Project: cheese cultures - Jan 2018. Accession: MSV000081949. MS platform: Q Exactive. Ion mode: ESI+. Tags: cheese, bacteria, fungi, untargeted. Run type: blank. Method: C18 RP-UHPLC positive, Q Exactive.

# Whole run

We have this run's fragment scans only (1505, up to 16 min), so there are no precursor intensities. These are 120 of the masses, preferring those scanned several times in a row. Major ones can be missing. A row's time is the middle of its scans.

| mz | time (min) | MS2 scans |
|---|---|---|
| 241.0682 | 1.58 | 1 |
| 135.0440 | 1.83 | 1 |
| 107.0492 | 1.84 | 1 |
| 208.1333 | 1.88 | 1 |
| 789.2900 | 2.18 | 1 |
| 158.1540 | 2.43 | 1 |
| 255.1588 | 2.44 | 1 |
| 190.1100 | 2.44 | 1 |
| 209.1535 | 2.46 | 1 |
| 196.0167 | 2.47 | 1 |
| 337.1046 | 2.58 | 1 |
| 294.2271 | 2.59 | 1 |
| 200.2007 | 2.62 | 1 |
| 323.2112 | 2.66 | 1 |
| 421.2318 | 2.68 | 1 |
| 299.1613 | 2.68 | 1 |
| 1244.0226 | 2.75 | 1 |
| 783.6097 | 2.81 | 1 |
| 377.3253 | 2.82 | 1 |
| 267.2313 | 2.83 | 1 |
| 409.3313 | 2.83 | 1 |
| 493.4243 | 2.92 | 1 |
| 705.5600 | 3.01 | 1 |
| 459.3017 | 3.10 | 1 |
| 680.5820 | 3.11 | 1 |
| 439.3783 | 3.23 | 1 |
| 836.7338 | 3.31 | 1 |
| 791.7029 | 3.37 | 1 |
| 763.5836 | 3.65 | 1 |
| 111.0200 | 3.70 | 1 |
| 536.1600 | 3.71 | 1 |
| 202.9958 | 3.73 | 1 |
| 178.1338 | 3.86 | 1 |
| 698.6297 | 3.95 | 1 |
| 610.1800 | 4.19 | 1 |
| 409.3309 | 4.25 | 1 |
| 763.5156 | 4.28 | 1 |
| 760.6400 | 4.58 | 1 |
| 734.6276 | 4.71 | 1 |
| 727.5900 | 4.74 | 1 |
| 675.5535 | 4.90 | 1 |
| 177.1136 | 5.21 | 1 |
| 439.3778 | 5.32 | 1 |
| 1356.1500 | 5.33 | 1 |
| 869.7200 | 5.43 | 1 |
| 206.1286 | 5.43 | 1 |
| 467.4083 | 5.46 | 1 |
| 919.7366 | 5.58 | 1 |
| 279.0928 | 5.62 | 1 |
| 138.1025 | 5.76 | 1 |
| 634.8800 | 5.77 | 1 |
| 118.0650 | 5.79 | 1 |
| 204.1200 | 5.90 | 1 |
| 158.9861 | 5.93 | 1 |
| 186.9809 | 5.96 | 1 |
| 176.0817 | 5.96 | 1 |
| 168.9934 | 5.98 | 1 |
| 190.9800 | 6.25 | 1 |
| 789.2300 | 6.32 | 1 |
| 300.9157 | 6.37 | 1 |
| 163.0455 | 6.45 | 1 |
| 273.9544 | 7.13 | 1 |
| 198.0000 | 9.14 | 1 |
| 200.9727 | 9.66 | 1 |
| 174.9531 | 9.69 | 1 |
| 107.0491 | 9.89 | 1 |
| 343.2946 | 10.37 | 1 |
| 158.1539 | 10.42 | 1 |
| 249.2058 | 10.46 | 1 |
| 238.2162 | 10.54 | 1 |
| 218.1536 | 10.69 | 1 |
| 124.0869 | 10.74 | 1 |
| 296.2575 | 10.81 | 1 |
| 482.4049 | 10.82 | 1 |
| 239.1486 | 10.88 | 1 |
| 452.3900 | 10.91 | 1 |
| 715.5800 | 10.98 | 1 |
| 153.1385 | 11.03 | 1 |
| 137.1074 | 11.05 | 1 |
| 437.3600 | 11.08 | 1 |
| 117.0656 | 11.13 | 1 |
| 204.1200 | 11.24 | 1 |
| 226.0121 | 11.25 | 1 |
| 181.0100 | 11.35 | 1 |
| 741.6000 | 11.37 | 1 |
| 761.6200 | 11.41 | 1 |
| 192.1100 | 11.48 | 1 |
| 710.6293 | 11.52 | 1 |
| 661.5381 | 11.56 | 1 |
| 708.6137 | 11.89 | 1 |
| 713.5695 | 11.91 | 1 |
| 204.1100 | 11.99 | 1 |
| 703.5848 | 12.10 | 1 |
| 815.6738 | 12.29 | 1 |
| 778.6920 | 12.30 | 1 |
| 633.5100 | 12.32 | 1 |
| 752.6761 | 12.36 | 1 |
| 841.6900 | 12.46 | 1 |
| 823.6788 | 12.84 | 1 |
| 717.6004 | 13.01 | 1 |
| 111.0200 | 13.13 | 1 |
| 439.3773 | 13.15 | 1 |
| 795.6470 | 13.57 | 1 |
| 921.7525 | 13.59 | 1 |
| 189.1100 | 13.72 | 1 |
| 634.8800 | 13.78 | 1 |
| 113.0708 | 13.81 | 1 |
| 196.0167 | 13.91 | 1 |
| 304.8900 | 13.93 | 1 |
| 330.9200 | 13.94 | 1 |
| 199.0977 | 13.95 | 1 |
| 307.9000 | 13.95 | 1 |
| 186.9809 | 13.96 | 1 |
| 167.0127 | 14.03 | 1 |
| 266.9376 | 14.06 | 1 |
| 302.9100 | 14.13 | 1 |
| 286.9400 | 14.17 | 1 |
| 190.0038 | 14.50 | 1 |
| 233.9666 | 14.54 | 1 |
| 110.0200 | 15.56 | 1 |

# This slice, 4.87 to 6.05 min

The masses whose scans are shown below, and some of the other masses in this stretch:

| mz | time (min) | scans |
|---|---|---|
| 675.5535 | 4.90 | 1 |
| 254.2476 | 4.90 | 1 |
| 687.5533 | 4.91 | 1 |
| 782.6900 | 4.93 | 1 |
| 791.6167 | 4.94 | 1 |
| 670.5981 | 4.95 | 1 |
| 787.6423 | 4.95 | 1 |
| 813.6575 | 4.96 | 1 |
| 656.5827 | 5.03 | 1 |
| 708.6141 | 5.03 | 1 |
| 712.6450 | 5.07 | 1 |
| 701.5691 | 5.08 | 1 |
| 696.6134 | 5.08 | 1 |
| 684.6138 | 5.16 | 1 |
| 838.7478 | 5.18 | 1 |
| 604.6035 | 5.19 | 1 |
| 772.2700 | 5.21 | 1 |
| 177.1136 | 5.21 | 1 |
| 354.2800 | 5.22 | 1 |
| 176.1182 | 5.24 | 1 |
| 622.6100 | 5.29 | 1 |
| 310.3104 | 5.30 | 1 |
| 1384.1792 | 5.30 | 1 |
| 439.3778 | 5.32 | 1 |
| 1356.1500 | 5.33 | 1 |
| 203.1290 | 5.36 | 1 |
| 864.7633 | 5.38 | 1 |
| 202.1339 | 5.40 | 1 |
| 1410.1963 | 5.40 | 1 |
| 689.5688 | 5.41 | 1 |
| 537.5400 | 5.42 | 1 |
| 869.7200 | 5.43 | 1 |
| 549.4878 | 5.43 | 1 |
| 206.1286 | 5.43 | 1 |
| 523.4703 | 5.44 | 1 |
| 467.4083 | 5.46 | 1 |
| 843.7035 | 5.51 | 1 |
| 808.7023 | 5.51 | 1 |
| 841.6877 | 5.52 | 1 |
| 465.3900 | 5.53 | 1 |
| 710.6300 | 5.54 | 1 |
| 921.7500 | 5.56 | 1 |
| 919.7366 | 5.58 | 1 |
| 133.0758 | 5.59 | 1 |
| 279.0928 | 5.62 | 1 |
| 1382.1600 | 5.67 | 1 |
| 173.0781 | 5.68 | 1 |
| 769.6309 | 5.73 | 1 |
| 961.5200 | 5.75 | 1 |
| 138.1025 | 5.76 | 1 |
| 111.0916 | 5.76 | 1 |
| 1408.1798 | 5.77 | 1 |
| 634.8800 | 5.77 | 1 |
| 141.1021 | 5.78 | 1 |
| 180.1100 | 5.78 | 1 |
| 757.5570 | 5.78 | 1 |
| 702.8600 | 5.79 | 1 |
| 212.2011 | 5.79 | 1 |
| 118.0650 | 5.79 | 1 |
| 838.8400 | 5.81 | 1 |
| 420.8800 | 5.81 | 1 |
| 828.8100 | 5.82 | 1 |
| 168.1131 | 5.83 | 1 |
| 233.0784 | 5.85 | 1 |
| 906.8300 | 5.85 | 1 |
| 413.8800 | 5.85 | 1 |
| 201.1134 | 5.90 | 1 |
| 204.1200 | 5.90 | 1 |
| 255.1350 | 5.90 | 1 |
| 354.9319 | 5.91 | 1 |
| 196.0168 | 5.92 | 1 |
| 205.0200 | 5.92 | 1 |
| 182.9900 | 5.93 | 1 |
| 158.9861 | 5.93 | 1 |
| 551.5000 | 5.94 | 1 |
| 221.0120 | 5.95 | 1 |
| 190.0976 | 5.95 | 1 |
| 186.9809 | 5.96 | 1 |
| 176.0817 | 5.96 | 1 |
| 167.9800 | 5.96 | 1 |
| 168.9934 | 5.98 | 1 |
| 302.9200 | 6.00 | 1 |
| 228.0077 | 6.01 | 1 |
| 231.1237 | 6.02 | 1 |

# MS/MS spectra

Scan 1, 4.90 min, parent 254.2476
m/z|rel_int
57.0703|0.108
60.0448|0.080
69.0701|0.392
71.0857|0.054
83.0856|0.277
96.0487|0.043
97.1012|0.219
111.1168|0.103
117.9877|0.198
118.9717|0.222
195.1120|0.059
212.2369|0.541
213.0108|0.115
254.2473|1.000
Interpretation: Ion formula C16H32NO+; adduct and structure open. Confidence 0.98.
Peak assignments: 57.0703: C4H9+; 60.0448: C2H6NO+; 69.0701: C5H9+; 71.0857: C5H11+; 83.0856: C6H11+; 97.1012: C7H13+; 111.1168: C8H15+; 212.2369: C14H30N+; 254.2473: C16H32NO+ (precursor)
Possible structures (probability): N-(3-hydroxytetradecan-2-yl)acetamide, CCCCCCCCCCCC(O)C(C)NC(C)=O as [M+H-H2O]+: 0.24; N-[(Z)-tetradec-9-enyl]acetamide, CCCCC=CCCCCCCCCNC(C)=O as [M+H]+: 0.15; other: 0.61

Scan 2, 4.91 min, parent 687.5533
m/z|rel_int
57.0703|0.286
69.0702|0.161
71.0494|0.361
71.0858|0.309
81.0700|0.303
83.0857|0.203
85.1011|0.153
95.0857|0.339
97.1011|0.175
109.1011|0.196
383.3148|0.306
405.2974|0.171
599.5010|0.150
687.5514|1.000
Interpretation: Ion C41H76NaO6+, likely [M+Na]+ of C41H76O6; structure open. Confidence 0.98. Class: Glycerolipids.
Peak assignments: 57.0703: C4H9+; 69.0702: C5H9+; 71.0494: C4H7O+; 71.0858: C5H11+; 81.0700: C6H9+; 83.0857: C6H11+; 85.1011: C6H13+; 95.0857: C7H11+; 97.1011: C7H13+; 109.1011: C8H13+; 405.2974: C23H42NaO4+; 687.5514: C41H76NaO6+ (precursor)

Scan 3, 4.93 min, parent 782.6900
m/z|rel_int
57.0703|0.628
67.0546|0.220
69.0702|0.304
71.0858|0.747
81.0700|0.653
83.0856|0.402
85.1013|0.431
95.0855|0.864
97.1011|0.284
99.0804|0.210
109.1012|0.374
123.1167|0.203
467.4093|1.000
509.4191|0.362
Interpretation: Ion C47H92NO7+, likely [M+NH4]+ of C47H88O7; structure open. Confidence 0.88. Class: Glycerolipids.
Peak assignments: 57.0703: C4H9+; 67.0546: C5H7+; 69.0702: C5H9+; 71.0858: C5H11+; 81.0700: C6H9+; 83.0856: C6H11+; 85.1013: C6H13+; 95.0855: C7H11+; 97.1011: C7H13+; 99.0804: C6H11O+; 109.1012: C8H13+; 123.1167: C9H15+; 467.4093: C29H55O4+; 509.4191: C31H57O5+

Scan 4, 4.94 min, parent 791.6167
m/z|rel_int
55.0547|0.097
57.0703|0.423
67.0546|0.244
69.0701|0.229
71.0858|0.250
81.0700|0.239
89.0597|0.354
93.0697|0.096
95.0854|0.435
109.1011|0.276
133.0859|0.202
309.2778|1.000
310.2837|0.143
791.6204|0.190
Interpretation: Low-mass fragments fit 109.1011 C8H13+, 95.0854 C7H11+, 93.0697 C7H9+, 89.0597 C4H9O2+, 81.0700 C6H9+, 71.0858 C5H11+, 69.0701 C5H9+, 67.0546 C5H7+, 57.0703 C4H9+, 55.0547 C4H7+. Possible markers: 89.0597 (polyethylene glycol unit).

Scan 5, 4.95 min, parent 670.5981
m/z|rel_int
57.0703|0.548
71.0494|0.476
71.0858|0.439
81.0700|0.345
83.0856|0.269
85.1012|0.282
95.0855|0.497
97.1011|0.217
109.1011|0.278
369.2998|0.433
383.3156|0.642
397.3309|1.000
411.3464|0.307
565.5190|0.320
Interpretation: triacylglycerol; TG 37:0; C40H76O6; [M+NH4]+.
Peak assignments: 57.0703: C4H9+; 71.0494: C4H7O+; 71.0858: C5H11+; 81.0700: C6H9+; 83.0856: C6H11+; 85.1012: C6H13+; 95.0855: C7H11+; 97.1011: C7H13+; 109.1011: C8H13+; 369.2998: C22H41O4+; 383.3156: C23H43O4+; 397.3309: C24H45O4+; 411.3464: C25H47O4+; 565.5190: C36H69O4+

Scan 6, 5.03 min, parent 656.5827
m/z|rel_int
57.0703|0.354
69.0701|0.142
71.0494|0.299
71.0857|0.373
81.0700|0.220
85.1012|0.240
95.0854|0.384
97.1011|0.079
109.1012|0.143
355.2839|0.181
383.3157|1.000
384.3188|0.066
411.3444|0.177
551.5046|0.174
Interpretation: Ion C39H78NO6+, likely [M+NH4]+ of C39H74O6; structure open. Confidence 1.00. Class: Glycerolipids.
Peak assignments: 57.0703: C4H9+; 69.0701: C5H9+; 71.0494: C4H7O+; 71.0857: C5H11+; 81.0700: C6H9+; 85.1012: C6H13+; 95.0854: C7H11+; 97.1011: C7H13+; 109.1012: C8H13+; 355.2839: C21H39O4+; 383.3157: C23H43O4+; 411.3444: C25H47O4+; 551.5046: C35H67O4+

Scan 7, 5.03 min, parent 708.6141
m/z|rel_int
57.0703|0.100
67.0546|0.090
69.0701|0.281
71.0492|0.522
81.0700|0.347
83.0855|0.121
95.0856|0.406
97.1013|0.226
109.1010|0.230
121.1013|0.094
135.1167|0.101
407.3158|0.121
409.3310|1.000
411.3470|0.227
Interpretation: Ion C43H82NO6+, likely [M+NH4]+ of C43H78O6; structure open. Confidence 0.99. Class: Glycerolipids.
Peak assignments: 57.0703: C4H9+; 67.0546: C5H7+; 69.0701: C5H9+; 71.0492: C4H7O+; 81.0700: C6H9+; 83.0855: C6H11+; 95.0856: C7H11+; 97.1013: C7H13+; 109.1010: C8H13+; 121.1013: C9H13+; 135.1167: C10H15+; 407.3158: C25H43O4+; 409.3310: C25H45O4+; 411.3470: C25H47O4+

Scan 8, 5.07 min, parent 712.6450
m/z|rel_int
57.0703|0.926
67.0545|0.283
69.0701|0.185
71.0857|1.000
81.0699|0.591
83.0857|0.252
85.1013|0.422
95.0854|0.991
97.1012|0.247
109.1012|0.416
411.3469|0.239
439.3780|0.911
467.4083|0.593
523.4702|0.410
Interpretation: Level 3: TG 40:0 | C43H82O6 | [M+NH4]+.
Peak assignments: 57.0703: C4H9+; 67.0545: C5H7+; 69.0701: C5H9+; 71.0857: C5H11+; 81.0699: C6H9+; 83.0857: C6H11+; 85.1013: C6H13+; 95.0854: C7H11+; 97.1012: C7H13+; 109.1012: C8H13+; 411.3469: C25H47O4+; 439.3780: C27H51O4+; 467.4083: C29H55O4+; 523.4702: C33H63O4+

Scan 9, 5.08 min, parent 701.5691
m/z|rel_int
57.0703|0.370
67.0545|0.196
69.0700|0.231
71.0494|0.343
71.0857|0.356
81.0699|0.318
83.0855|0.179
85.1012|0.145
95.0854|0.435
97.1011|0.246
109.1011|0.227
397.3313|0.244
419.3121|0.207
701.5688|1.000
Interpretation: Ion formula probably C42H78NaO6+.
Peak assignments: 57.0703: C4H9+; 67.0545: C5H7+; 69.0700: C5H9+; 71.0494: C4H7O+; 71.0857: C5H11+; 81.0699: C6H9+; 83.0855: C6H11+; 85.1012: C6H13+; 95.0854: C7H11+; 97.1011: C7H13+; 109.1011: C8H13+; 397.3313: C24H45O4+; 419.3121: C24H44NaO4+; 701.5688: C42H78NaO6+ (precursor)

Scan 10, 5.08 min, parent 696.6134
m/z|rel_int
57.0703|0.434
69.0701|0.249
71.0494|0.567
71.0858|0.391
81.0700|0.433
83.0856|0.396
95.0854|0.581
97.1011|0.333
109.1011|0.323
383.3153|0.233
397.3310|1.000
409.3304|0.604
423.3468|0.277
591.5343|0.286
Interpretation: Level 3: TG 39:1 | C42H78O6 | [M+NH4]+.
Peak assignments: 57.0703: C4H9+; 69.0701: C5H9+; 71.0494: C4H7O+; 71.0858: C5H11+; 81.0700: C6H9+; 83.0856: C6H11+; 95.0854: C7H11+; 97.1011: C7H13+; 109.1011: C8H13+; 383.3153: C23H43O4+; 397.3310: C24H45O4+; 409.3304: C25H45O4+; 423.3468: C26H47O4+; 591.5343: C38H71O4+

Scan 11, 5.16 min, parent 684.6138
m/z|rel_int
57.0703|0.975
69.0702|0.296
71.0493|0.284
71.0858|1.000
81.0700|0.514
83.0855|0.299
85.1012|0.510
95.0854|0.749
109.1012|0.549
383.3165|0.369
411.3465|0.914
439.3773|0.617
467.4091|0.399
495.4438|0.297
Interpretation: Level 3: TG 38:0 | C41H78O6 | [M+NH4]+. Sum composition; the individual chains are not resolved.
Peak assignments: 57.0703: C4H9+; 69.0702: C5H9+; 71.0493: C4H7O+; 71.0858: C5H11+; 81.0700: C6H9+; 83.0855: C6H11+; 85.1012: C6H13+; 95.0854: C7H11+; 109.1012: C8H13+; 383.3165: C23H43O4+; 411.3465: C25H47O4+; 439.3773: C27H51O4+; 467.4091: C29H55O4+

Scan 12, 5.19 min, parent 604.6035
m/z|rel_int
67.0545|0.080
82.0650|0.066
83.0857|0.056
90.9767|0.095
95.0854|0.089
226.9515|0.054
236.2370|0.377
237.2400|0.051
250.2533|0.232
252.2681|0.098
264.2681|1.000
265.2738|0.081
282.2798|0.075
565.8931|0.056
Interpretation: Cer 40:1;O2, C40H79NO3, [M+H-H2O]+; ceramide by its class-specific fragments.
Peak assignments: 67.0545: C5H7+; 82.0650: C5H8N+; 83.0857: C6H11+; 95.0854: C7H11+; 236.2370: C16H30N+; 250.2533: C17H32N+; 252.2681: C17H34N+; 264.2681: C18H34N+; 282.2798: C18H36NO+

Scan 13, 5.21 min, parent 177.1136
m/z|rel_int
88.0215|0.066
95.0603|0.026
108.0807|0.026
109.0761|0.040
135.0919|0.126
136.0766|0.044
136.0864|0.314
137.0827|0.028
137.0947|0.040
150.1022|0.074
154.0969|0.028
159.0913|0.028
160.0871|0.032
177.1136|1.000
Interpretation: Ion formula C9H13N4+; adduct and structure open. Confidence 0.90.
Peak assignments: 95.0603: C5H7N2+; 108.0807: C7H10N+; 109.0761: C6H9N2+; 135.0919: C8H11N2+; 136.0864: C7H10N3+; 137.0827: C6H9N4+; 137.0947: C7H11N3+•; 150.1022: C8H12N3+; 160.0871: C9H10N3+; 177.1136: C9H13N4+ (precursor)

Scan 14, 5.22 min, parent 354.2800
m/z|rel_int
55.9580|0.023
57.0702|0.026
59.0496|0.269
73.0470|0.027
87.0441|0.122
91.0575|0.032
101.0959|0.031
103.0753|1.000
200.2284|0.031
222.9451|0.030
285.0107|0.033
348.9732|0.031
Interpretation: Low-mass fragments fit 87.0441 C4H7O2+, 59.0496 C3H7O+.

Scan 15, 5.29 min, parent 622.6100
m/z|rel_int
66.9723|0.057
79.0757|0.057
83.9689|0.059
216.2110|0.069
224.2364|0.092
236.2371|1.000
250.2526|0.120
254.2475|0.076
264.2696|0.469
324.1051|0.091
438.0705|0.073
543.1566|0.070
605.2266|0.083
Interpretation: Ion C40H80NO3+, likely [M+H]+ of C40H79NO3; structure open. Confidence 0.94. Class: Sphingolipids.
Peak assignments: 224.2364: C15H30N+; 236.2371: C16H30N+; 250.2526: C17H32N+; 254.2475: C16H32NO+; 264.2696: C18H34N+

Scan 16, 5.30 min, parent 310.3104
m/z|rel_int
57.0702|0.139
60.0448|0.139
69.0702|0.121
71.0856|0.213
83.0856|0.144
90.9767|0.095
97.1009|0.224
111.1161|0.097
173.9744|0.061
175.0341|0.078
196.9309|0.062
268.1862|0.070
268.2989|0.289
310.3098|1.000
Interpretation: Ion formula C20H40NO+; adduct and structure open. Confidence 1.00.
Peak assignments: 57.0702: C4H9+; 60.0448: C2H6NO+; 69.0702: C5H9+; 71.0856: C5H11+; 83.0856: C6H11+; 97.1009: C7H13+; 111.1161: C8H15+; 268.2989: C18H38N+; 310.3098: C20H40NO+ (precursor)

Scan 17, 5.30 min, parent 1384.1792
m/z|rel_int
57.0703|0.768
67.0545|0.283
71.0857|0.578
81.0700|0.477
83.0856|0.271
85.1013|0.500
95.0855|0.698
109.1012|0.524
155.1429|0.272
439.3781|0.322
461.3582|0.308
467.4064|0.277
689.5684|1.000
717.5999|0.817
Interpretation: Low-mass fragments fit 109.1012 C8H13+, 95.0855 C7H11+, 85.1013 C6H13+, 83.0856 C6H11+, 81.0700 C6H9+, 71.0857 C5H11+, 67.0545 C5H7+, 57.0703 C4H9+.

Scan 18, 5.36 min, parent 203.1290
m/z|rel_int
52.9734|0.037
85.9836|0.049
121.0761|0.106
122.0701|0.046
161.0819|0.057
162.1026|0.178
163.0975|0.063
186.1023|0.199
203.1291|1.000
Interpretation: Ion formula C11H15N4+; adduct and structure open. Confidence 1.00.
Peak assignments: 121.0761: C7H9N2+; 161.0819: C8H9N4+; 162.1026: C9H12N3+; 163.0975: C8H11N4+; 186.1023: C11H12N3+; 203.1291: C11H15N4+ (precursor)

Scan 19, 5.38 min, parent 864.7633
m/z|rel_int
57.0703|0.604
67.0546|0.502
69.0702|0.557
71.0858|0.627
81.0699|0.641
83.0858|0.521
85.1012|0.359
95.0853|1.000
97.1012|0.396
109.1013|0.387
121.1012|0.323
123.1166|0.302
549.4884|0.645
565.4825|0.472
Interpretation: Ion formula C53H102NO7+; adduct and structure open. Confidence 0.96. Class: Glycerolipids.
Peak assignments: 57.0703: C4H9+; 67.0546: C5H7+; 69.0702: C5H9+; 71.0858: C5H11+; 81.0699: C6H9+; 83.0858: C6H11+; 85.1012: C6H13+; 95.0853: C7H11+; 97.1012: C7H13+; 109.1013: C8H13+; 121.1012: C9H13+; 123.1166: C9H15+; 549.4884: C35H65O4+; 565.4825: C35H65O5+

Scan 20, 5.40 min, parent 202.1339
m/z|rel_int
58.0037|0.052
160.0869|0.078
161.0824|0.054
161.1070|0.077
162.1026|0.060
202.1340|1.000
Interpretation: Ion formula C12H16N3+; adduct and structure open. Confidence 1.00.
Peak assignments: 160.0869: C9H10N3+; 161.1070: C10H13N2+; 162.1026: C9H12N3+; 202.1340: C12H16N3+ (precursor)

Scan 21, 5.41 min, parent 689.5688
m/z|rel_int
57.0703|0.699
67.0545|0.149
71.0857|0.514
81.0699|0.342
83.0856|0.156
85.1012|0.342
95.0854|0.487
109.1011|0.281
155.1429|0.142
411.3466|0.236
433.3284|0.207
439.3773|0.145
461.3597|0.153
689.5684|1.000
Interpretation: Ion formula probably C41H78NaO6+.
Peak assignments: 57.0703: C4H9+; 67.0545: C5H7+; 71.0857: C5H11+; 81.0699: C6H9+; 83.0856: C6H11+; 85.1012: C6H13+; 95.0854: C7H11+; 109.1011: C8H13+; 155.1429: C10H19O+; 433.3284: C25H46NaO4+; 461.3597: C27H50NaO4+; 689.5684: C41H78NaO6+ (precursor)

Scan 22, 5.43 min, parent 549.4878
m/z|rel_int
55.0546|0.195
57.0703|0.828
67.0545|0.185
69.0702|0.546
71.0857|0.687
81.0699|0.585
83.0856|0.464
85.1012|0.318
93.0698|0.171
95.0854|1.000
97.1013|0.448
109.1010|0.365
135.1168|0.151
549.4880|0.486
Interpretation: Ion formula C35H65O4+; adduct and structure open. Confidence 1.00. Class: Glycerolipids.
Peak assignments: 55.0546: C4H7+; 57.0703: C4H9+; 67.0545: C5H7+; 69.0702: C5H9+; 71.0857: C5H11+; 81.0699: C6H9+; 83.0856: C6H11+; 85.1012: C6H13+; 93.0698: C7H9+; 95.0854: C7H11+; 97.1013: C7H13+; 109.1010: C8H13+; 135.1168: C10H15+; 549.4880: C35H65O4+ (precursor)

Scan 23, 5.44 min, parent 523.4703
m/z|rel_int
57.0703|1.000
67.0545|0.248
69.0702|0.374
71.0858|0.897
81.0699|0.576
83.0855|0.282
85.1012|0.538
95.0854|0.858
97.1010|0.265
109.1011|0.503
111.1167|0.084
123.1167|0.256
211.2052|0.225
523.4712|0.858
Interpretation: Ion C33H63O4+, likely [M+H-H2O]+ of C33H64O5; structure open. Confidence 0.94. Class: Glycerolipids.
Peak assignments: 57.0703: C4H9+; 67.0545: C5H7+; 69.0702: C5H9+; 71.0858: C5H11+; 81.0699: C6H9+; 83.0855: C6H11+; 85.1012: C6H13+; 95.0854: C7H11+; 97.1010: C7H13+; 109.1011: C8H13+; 111.1167: C8H15+; 123.1167: C9H15+; 211.2052: C14H27O+; 523.4712: C33H63O4+ (precursor)

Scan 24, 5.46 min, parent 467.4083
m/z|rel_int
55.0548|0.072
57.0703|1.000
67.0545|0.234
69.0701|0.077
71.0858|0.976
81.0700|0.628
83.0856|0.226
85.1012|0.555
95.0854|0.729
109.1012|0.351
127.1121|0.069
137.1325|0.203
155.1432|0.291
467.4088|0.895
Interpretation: Ion formula probably C29H55O4+.
Peak assignments: 55.0548: C4H7+; 57.0703: C4H9+; 67.0545: C5H7+; 69.0701: C5H9+; 71.0858: C5H11+; 81.0700: C6H9+; 83.0856: C6H11+; 85.1012: C6H13+; 95.0854: C7H11+; 109.1012: C8H13+; 127.1121: C8H15O+; 137.1325: C10H17+; 155.1432: C10H19O+; 467.4088: C29H55O4+ (precursor)

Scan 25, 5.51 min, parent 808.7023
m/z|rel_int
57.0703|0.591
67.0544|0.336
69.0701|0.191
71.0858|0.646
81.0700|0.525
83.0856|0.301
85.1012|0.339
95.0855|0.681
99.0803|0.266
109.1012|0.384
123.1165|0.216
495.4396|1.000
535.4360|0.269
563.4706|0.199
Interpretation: Ion formula probably C49H94NO7+.
Peak assignments: 57.0703: C4H9+; 67.0544: C5H7+; 69.0701: C5H9+; 71.0858: C5H11+; 81.0700: C6H9+; 83.0856: C6H11+; 85.1012: C6H13+; 95.0855: C7H11+; 99.0803: C6H11O+; 109.1012: C8H13+; 123.1165: C9H15+; 495.4396: C31H59O4+; 535.4360: C33H59O5+

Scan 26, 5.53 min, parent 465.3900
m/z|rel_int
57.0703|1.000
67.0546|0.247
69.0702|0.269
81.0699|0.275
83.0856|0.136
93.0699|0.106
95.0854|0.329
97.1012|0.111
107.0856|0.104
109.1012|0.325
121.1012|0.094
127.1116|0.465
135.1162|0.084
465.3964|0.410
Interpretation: Ion C29H53O4+, likely [M+H-H2O]+ of C29H54O5; structure open. Confidence 0.95. Class: Glycerolipids.
Peak assignments: 57.0703: C4H9+; 67.0546: C5H7+; 69.0702: C5H9+; 81.0699: C6H9+; 83.0856: C6H11+; 93.0699: C7H9+; 95.0854: C7H11+; 97.1012: C7H13+; 107.0856: C8H11+; 109.1012: C8H13+; 121.1012: C9H13+; 127.1116: C8H15O+; 135.1162: C10H15+; 465.3964: C29H53O4+ (precursor)

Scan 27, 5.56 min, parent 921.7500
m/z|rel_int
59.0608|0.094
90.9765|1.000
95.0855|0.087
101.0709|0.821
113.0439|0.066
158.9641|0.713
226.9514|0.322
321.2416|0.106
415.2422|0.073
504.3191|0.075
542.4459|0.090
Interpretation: Low-mass fragments fit 101.0709 C4H9N2O+, 95.0855 C7H11+, 59.0608 C2H7N2+.

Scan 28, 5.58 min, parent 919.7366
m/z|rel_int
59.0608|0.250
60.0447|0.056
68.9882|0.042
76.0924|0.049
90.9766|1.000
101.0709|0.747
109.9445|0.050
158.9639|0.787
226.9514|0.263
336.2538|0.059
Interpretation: Low-mass fragments fit 101.0709 C4H9N2O+, 60.0447 C2H6NO+, 59.0608 C2H7N2+.

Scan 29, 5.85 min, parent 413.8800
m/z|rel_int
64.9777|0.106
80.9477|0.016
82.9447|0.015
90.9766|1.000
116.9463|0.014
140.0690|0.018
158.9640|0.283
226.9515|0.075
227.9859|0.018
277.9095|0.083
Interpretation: Likely inorganic or metal-containing ion. Confidence 0.80.

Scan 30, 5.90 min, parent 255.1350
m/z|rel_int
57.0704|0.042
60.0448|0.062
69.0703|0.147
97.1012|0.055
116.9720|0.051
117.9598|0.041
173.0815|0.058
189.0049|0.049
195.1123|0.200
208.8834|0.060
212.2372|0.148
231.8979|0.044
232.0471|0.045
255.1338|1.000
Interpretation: Low-mass fragments fit 97.1012 C7H13+, 69.0703 C5H9+, 60.0448 C2H6NO+, 57.0704 C4H9+.

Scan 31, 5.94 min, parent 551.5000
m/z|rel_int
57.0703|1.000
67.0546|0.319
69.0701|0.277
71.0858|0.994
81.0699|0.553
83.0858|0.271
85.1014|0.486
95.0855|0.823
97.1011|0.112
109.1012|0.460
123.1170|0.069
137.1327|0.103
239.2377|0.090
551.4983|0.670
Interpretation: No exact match. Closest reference: DG 34:1 ([M+H-H2O]+ 577.5190), shifted by -26.0157 (-C2H2). 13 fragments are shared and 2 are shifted. That gives C35H67O4+. The formula is firmer than the structure.
Peak assignments: 57.0703: C4H9+; 67.0546: C5H7+; 69.0701: C5H9+; 71.0858: C5H11+; 81.0699: C6H9+; 83.0858: C6H11+; 85.1014: C6H13+; 95.0855: C7H11+; 97.1011: C7H13+; 109.1012: C8H13+; 123.1170: C9H15+; 137.1327: C10H17+; 239.2377: C16H31O+; 551.4983: C35H67O4+ (precursor)

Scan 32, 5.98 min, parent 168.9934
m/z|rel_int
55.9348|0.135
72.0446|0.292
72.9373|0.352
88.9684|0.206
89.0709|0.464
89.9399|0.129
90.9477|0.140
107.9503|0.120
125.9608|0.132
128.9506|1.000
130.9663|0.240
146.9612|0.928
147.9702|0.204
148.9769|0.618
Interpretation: Likely inorganic or metal-containing ion. Confidence 0.80.

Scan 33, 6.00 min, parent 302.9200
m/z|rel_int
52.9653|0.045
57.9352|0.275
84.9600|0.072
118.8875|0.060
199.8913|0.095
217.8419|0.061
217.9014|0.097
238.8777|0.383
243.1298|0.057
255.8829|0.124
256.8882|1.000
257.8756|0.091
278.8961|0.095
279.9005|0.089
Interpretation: Likely inorganic or metal-containing ion. Confidence 0.80.

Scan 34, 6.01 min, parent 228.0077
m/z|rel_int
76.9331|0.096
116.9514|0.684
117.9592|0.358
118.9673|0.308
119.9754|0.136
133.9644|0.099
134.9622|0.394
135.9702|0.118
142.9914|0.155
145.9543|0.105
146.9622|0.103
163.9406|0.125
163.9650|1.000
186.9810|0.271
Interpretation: Likely inorganic or metal-containing ion. Confidence 0.80.

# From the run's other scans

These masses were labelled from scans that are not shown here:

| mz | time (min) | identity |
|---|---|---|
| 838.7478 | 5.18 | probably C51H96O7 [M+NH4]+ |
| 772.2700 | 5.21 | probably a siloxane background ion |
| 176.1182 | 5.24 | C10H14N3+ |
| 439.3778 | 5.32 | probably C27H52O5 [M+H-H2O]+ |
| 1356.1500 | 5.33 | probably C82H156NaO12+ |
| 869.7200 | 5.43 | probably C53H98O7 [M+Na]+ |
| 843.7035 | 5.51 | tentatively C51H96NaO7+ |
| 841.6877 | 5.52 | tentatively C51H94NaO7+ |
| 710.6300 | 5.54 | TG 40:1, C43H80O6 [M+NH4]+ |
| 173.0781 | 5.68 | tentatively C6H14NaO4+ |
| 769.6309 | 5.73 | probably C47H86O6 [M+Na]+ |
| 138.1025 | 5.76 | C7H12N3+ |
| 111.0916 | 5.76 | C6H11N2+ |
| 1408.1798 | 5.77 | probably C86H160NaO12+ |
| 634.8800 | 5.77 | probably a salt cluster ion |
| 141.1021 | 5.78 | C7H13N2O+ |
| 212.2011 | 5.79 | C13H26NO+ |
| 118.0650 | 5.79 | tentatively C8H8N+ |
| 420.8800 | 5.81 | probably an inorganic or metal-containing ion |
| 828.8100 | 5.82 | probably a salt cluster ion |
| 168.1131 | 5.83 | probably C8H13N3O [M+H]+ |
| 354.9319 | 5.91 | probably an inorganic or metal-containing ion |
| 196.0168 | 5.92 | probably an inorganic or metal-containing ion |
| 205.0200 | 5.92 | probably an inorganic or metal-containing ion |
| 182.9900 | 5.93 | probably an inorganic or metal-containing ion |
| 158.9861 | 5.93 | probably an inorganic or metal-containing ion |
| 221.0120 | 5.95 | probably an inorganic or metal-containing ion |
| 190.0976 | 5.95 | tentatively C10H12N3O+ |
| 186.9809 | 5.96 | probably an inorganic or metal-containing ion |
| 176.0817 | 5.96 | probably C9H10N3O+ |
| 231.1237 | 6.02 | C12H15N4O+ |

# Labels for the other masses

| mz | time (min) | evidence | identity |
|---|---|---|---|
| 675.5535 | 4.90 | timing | probably [M+Na]+ of the molecule that gives 670.5981 (TG 37:0) |
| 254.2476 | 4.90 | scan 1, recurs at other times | C16H32NO+ (perhaps background, or a peak's tail) |
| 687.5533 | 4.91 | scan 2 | probably C41H76O6 [M+Na]+ |
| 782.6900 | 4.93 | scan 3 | probably C47H88O7 [M+NH4]+ |
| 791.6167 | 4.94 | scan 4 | no label |
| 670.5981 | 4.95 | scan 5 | TG 37:0, C40H76O6 [M+NH4]+ |
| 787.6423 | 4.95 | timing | probably [M+Na]+ of the molecule that gives 782.6900 (C47H88O7) |
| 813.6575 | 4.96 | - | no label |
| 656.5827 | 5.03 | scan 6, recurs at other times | probably C39H74O6 [M+NH4]+ (perhaps background, or a peak's tail) |
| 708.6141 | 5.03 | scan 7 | probably C43H78O6 [M+NH4]+ |
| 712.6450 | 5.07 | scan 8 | TG 40:0, C43H82O6 [M+NH4]+ |
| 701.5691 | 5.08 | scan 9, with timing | probably [M+Na]+ of the molecule that gives 696.6134 (TG 39:1) |
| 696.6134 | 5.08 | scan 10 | TG 39:1, C42H78O6 [M+NH4]+ |
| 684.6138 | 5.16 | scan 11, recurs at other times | TG 38:0, C41H78O6 [M+NH4]+ (perhaps background, or a peak's tail) |
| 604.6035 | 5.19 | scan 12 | Cer 40:1;O2, C40H79NO3 [M+H-H2O]+ |
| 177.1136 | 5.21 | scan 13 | C9H13N4+ |
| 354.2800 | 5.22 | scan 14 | no label |
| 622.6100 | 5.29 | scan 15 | probably C40H79NO3 [M+H]+ |
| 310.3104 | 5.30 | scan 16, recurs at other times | C20H40NO+ (perhaps background, or a peak's tail) |
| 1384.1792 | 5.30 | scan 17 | no label |
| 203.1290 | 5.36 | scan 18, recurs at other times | C11H15N4+ (perhaps background, or a peak's tail) |
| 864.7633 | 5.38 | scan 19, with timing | probably [M+NH4]+ of the molecule that gives 869.7200 (C53H98O7) |
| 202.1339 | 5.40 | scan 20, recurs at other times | C12H16N3+ (perhaps background, or a peak's tail) |
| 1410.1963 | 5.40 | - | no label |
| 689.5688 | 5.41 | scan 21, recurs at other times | tentatively C41H78NaO6+ (perhaps background, or a peak's tail) |
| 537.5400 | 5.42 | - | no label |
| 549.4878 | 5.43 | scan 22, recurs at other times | C35H65O4+ (perhaps background, or a peak's tail) |
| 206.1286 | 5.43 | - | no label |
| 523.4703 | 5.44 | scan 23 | probably C33H64O5 [M+H-H2O]+ |
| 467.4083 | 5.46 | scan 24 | tentatively C29H55O4+ |
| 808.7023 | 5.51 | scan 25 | tentatively C49H94NO7+ |
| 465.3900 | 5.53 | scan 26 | probably C29H54O5 [M+H-H2O]+ |
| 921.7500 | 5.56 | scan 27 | no label |
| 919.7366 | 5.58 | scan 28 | no label |
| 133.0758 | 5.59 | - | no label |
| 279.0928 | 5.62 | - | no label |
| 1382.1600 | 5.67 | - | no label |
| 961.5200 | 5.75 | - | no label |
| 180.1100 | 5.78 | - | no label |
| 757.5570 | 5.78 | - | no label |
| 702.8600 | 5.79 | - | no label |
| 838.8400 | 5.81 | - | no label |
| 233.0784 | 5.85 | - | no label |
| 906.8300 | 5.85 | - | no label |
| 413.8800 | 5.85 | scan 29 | probably an inorganic or metal-containing ion |
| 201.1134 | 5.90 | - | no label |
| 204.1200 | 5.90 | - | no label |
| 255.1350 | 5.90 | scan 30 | no label |
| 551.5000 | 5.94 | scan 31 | C35H67O4+ |
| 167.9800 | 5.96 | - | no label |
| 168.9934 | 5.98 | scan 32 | probably an inorganic or metal-containing ion |
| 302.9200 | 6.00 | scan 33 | probably an inorganic or metal-containing ion |
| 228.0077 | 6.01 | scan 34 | probably an inorganic or metal-containing ion |

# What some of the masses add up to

- At 4.93 min, 2 masses probably come from one molecule, C47H88O7: 782.6900 [M+NH4]+ and 787.6423 [M+Na]+.
- At 4.95 min, 2 masses probably come from one molecule, TG 37:0 (C40H76O6): 670.5981 [M+NH4]+ and 675.5535 [M+Na]+.
- At 5.08 min, 2 masses probably come from one molecule, TG 39:1 (C42H78O6): 696.6134 [M+NH4]+ and 701.5691 [M+Na]+.
- At 5.43 min, 2 masses probably come from one molecule, C53H98O7: 869.7200 [M+Na]+ and 864.7633 [M+NH4]+.